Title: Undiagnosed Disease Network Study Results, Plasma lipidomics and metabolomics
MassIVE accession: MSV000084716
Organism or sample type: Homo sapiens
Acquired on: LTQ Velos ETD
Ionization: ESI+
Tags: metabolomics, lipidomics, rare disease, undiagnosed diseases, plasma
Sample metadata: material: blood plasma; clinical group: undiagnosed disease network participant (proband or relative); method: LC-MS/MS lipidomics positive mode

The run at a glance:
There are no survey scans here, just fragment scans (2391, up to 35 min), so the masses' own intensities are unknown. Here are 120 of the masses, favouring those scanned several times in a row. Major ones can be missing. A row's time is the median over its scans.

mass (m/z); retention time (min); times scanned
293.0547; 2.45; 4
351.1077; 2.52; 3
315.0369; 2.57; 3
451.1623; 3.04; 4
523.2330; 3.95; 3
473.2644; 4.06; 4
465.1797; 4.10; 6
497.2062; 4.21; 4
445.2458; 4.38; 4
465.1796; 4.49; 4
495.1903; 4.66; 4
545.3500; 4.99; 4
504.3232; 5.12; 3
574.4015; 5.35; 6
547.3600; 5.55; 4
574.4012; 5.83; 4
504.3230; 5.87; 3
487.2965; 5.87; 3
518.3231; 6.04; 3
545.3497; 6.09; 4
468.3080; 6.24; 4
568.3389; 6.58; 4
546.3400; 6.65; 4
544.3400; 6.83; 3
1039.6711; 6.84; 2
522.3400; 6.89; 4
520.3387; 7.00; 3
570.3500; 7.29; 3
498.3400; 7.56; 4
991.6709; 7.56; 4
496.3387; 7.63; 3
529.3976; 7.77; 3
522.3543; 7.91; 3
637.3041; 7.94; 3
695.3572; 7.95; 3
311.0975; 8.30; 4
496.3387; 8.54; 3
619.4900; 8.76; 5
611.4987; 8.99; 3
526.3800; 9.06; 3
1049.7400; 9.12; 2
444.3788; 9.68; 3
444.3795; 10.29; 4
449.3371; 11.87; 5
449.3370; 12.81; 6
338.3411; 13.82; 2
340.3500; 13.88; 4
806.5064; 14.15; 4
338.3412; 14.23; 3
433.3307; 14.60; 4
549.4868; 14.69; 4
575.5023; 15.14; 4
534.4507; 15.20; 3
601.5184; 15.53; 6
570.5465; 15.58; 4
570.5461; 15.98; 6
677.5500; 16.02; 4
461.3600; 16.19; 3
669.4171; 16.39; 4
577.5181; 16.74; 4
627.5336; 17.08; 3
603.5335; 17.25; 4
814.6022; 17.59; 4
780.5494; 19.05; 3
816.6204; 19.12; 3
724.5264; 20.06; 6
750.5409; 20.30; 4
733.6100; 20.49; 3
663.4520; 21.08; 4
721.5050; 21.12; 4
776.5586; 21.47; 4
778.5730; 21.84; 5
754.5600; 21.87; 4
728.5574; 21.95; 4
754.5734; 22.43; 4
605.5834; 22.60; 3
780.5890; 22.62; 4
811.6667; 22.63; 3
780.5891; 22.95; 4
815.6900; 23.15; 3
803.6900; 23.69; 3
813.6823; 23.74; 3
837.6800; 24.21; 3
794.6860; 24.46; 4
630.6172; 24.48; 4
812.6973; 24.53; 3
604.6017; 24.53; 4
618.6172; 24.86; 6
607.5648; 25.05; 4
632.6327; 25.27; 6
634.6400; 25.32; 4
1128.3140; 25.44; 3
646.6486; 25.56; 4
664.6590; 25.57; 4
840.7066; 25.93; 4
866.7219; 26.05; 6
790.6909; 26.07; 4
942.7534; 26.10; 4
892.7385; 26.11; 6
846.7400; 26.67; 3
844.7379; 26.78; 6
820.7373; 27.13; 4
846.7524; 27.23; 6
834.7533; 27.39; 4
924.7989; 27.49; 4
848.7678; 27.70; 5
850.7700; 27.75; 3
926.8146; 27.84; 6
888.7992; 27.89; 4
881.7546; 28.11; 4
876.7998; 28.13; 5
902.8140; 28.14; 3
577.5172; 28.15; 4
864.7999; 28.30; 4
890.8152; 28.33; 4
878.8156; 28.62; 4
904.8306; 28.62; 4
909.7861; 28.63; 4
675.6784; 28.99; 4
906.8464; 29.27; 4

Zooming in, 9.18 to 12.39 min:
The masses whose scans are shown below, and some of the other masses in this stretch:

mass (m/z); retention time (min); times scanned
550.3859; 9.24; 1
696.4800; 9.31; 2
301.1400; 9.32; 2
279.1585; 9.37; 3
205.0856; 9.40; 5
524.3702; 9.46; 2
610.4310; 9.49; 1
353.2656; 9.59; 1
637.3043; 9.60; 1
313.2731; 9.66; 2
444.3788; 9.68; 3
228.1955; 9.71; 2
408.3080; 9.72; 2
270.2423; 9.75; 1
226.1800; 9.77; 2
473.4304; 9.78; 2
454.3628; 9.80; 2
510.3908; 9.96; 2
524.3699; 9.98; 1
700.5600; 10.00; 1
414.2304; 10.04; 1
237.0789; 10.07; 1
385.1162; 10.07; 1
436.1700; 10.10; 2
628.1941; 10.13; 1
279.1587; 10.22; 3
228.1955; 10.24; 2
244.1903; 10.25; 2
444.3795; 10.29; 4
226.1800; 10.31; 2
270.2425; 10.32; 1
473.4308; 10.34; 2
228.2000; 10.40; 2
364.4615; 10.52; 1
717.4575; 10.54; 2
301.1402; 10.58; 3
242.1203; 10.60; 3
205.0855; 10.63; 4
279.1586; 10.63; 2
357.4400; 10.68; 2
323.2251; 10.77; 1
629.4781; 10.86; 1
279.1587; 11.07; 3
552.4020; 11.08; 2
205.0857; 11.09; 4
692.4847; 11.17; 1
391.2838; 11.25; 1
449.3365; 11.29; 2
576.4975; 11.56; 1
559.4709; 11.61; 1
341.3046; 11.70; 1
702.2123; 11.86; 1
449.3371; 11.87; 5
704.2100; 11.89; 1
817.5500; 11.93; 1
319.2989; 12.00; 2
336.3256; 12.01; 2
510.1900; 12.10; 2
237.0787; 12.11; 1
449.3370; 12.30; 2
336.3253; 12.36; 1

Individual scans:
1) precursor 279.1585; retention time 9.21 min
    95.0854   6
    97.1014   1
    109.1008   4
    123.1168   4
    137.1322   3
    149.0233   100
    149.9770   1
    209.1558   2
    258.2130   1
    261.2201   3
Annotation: Assigned ions: 149.0233 C8H5O3+, 95.0854 C7H11+. Tentatively Dibutyl phthalate, CCCCOC(=O)c1ccccc1C(=O)OCCCC or a related isomer (C16H22O4, [M+H]+). Confidence 0.52. Class: Benzene and substituted derivatives.

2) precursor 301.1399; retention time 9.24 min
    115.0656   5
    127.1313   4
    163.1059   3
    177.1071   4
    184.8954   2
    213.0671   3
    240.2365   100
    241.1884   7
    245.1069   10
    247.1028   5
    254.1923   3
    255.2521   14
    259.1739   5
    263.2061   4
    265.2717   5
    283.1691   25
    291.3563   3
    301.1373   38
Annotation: The ion is C16H22NaO4+. This ion alone may not settle the call.

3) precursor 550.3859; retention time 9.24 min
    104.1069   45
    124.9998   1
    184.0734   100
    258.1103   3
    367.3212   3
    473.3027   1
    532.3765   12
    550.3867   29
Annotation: Fragments: 532.3765 C28H55NO6P+, 184.0734 C5H15NO4P+, 104.1069 C5H14NO+. Fragments are those of a lysophosphatidylcholine. Mass fits LPC 20:1, C28H56NO7P, as [M+H]+.

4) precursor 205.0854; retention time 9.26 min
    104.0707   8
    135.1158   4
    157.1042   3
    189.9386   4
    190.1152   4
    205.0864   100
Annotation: Ion formula probably C12H13O3+.

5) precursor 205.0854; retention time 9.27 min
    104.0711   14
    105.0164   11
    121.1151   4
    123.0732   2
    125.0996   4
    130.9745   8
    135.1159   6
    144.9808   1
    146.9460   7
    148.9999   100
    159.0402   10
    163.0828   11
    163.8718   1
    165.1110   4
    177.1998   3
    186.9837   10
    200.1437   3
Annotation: Ion formula probably C12H13O3+. This scan alone may not settle the call. Much of the strong signal is not assigned to this ion.

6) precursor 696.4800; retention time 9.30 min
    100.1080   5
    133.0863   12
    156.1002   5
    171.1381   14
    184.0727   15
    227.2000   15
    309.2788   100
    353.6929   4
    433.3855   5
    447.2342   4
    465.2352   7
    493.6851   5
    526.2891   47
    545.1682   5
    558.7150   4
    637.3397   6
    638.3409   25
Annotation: Low-mass fragments fit 171.1381 C10H19O2+, 133.0863 C6H13O3+.

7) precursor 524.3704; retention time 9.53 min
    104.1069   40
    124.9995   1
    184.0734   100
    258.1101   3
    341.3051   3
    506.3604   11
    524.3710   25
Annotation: Assigned ions: 184.0734 C5H15NO4P+, 104.1069 C5H14NO+. [M+H]+ of LPC 18:0, C26H54NO7P (rule-based lipid annotation).

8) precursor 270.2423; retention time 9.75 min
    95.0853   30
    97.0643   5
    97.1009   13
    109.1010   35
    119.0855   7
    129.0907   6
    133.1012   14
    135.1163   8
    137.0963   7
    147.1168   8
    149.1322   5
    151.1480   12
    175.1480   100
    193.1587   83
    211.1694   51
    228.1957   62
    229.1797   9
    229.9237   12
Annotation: The ion is C16H32NO2+. Confidence 0.90.

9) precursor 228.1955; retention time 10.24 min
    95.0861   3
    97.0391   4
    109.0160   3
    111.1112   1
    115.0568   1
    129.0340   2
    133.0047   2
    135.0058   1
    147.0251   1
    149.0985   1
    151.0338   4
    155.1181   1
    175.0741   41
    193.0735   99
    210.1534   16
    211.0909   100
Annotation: Ion formula probably C13H26NO2+. This scan alone may not settle the call. Much of the strong signal is not assigned to this ion.

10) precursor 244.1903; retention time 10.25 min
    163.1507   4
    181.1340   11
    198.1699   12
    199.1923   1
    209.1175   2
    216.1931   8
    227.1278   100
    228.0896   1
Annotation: The ion is C13H26NO3+. This scan alone may not settle the call. Much of the strong signal is not assigned to this ion.

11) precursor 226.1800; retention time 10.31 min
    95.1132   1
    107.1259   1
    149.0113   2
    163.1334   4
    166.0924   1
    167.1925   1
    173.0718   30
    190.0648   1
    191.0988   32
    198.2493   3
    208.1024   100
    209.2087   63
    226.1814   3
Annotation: The ion is C13H24NO2+. This scan alone may not settle the call. Much of the strong signal is not assigned to this ion.

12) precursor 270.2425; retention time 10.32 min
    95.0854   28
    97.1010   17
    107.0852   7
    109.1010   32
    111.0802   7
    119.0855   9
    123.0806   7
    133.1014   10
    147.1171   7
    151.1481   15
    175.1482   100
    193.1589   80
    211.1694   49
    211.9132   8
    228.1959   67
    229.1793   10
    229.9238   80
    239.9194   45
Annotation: The ion is C16H32NO2+. This scan alone may not settle the call. Confidence 0.95.

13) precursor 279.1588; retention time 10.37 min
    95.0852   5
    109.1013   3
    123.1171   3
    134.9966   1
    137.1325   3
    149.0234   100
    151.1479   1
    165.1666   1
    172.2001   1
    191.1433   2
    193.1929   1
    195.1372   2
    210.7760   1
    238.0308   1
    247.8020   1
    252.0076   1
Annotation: Peaks explained: 149.0234 C8H5O3+, 95.0852 C7H11+. Tentatively Dibutyl phthalate, CCCCOC(=O)c1ccccc1C(=O)OCCCC or a related isomer (C16H22O4, [M+H]+). Confidence 0.51. Class: Benzene and substituted derivatives.

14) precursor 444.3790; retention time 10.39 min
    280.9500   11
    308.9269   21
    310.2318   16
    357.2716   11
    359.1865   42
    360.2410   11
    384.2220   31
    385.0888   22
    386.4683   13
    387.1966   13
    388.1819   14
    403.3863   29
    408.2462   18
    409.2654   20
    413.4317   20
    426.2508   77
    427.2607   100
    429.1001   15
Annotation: Reads as siloxane background ion. This scan alone may not settle the call. Confidence 0.93.

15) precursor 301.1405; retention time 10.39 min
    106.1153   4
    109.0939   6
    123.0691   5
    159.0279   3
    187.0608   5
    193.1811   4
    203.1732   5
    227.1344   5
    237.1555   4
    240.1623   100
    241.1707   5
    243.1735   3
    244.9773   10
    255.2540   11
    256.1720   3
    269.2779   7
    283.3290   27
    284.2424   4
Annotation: The ion is C16H22NaO4+. This ion alone may not settle the call.

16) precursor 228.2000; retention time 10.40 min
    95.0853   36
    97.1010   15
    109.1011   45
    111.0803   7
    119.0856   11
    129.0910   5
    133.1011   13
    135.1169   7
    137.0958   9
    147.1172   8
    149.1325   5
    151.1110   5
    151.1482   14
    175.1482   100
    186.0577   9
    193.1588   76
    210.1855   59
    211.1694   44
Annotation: Unassigned.

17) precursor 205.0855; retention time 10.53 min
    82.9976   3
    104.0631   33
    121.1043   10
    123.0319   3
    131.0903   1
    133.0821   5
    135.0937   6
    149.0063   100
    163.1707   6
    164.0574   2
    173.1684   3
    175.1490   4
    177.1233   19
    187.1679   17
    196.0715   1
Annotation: Ion formula probably C12H13O3+. This scan alone may not settle the call. Much of the strong signal is not assigned to this ion.

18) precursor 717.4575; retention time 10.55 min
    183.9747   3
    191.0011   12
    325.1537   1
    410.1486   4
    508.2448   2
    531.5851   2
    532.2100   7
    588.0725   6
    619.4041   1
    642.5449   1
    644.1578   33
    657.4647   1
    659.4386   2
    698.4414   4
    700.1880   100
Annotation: Ion formula probably C42H61N4O6+. This scan alone may not settle the call. Much of the strong signal is not assigned to this ion.

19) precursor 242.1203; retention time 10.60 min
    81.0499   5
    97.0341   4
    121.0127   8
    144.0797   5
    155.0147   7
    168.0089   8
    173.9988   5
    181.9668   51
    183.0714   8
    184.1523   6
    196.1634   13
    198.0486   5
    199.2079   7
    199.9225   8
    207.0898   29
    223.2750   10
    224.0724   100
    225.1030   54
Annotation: Ion formula probably C12H20NO2S+. This scan alone may not settle the call. Much of the strong signal is not assigned to this ion.

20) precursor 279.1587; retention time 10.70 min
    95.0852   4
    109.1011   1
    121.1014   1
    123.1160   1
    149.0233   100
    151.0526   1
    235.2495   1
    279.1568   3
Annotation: Tentatively Dibutyl phthalate, CCCCOC(=O)c1ccccc1C(=O)OCCCC or a related isomer (C16H22O4, [M+H]+). Confidence 0.52. Class: Benzene and substituted derivatives.

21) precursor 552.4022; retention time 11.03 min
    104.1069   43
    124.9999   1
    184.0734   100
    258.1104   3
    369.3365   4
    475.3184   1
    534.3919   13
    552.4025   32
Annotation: Assigned ions: 184.0734 C5H15NO4P+, 104.1069 C5H14NO+. Lipid: LPC 20:0 (C28H58NO7P, [M+H]+).

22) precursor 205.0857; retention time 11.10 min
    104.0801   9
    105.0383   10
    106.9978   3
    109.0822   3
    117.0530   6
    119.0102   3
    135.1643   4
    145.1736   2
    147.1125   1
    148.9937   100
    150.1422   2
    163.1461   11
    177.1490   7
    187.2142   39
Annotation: Ion formula probably C12H13O3+. This scan alone may not settle the call. Much of the strong signal is not assigned to this ion.

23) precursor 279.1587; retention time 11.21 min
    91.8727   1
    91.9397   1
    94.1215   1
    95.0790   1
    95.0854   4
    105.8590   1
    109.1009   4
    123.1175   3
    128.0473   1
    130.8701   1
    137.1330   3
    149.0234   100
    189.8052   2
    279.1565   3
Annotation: Peaks explained: 149.0234 C8H5O3+, 95.0854 C7H11+. Tentatively Dibutyl phthalate, CCCCOC(=O)c1ccccc1C(=O)OCCCC or a related isomer (C16H22O4, [M+H]+). Confidence 0.52. Class: Benzene and substituted derivatives.

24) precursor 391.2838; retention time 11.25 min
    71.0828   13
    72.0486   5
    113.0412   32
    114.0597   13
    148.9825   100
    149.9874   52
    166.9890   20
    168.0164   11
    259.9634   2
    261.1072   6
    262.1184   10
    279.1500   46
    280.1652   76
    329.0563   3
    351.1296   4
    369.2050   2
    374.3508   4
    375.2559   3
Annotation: Ion formula probably C24H39O4+. This scan alone may not settle the call. Much of the strong signal is not assigned to this ion.

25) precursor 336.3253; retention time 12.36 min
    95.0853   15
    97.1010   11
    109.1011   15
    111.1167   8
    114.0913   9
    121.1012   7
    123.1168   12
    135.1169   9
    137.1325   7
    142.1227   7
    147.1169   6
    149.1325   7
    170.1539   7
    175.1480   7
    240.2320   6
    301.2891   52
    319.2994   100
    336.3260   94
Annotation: Peaks explained: 319.2994 C22H39O+, 301.2891 C22H37+, 95.0853 C7H11+. The ion is C22H42NO+. Confidence 0.99.

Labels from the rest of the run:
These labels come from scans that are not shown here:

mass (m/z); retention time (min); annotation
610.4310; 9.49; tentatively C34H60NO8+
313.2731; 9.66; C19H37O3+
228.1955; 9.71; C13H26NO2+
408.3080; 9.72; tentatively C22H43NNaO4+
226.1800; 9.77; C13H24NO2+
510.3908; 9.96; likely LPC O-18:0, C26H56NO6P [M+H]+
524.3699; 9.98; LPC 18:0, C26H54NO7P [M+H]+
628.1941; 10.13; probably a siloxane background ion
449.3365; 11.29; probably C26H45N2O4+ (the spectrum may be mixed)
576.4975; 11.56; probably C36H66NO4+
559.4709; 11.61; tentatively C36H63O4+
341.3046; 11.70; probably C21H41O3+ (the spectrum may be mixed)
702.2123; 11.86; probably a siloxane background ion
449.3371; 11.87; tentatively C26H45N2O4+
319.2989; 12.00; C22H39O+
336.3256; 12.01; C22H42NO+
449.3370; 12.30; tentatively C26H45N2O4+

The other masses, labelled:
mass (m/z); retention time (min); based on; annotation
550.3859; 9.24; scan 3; LPC 20:1, C28H56NO7P [M+H]+
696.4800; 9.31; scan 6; not assigned
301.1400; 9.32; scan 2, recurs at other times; probably C16H22NaO4+ (perhaps background, or a peak's tail)
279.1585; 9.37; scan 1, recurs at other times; tentatively Dibutyl phthalate or an isomer, C16H22O4 [M+H]+, usually a lab contaminant (perhaps background, or a peak's tail)
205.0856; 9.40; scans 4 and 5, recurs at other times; tentatively C12H13O3+ (perhaps background, or a peak's tail)
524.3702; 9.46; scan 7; LPC 18:0, C26H54NO7P [M+H]+
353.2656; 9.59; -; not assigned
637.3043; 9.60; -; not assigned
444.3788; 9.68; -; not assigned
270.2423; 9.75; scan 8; C16H32NO2+
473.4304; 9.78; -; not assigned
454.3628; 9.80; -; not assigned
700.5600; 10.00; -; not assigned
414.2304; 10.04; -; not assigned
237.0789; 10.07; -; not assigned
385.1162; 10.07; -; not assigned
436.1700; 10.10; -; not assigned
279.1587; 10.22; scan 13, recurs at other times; tentatively Dibutyl phthalate or an isomer, C16H22O4 [M+H]+, usually a lab contaminant (perhaps background, or a peak's tail)
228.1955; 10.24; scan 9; tentatively C13H26NO2+ (the spectrum may be mixed)
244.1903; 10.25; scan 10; probably C13H26NO3+ (the spectrum may be mixed)
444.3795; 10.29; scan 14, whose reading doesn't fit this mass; not assigned
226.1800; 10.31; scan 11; probably C13H24NO2+ (the spectrum may be mixed)
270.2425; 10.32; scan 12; probably C16H32NO2+
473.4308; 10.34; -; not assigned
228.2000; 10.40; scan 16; not assigned
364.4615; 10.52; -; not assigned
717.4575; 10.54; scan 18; tentatively C42H61N4O6+ (the spectrum may be mixed)
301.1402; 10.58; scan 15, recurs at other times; probably C16H22NaO4+ (perhaps background, or a peak's tail)
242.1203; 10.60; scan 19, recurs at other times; tentatively C12H20NO2S+ (the spectrum may be mixed) (perhaps background, or a peak's tail)
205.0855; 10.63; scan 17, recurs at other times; tentatively C12H13O3+ (the spectrum may be mixed) (perhaps background, or a peak's tail)
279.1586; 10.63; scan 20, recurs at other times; tentatively Dibutyl phthalate or an isomer, C16H22O4 [M+H]+, usually a lab contaminant (perhaps background, or a peak's tail)
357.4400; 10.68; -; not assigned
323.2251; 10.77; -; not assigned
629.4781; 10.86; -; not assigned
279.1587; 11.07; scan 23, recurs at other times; tentatively Dibutyl phthalate or an isomer, C16H22O4 [M+H]+, usually a lab contaminant (perhaps background, or a peak's tail)
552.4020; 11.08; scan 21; LPC 20:0, C28H58NO7P [M+H]+
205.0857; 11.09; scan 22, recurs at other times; tentatively C12H13O3+ (the spectrum may be mixed) (perhaps background, or a peak's tail)
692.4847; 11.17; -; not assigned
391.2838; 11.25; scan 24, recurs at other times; tentatively C24H39O4+ (the spectrum may be mixed) (perhaps background, or a peak's tail)
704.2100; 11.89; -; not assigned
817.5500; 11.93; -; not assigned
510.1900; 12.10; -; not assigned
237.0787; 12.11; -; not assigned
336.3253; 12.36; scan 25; C22H42NO+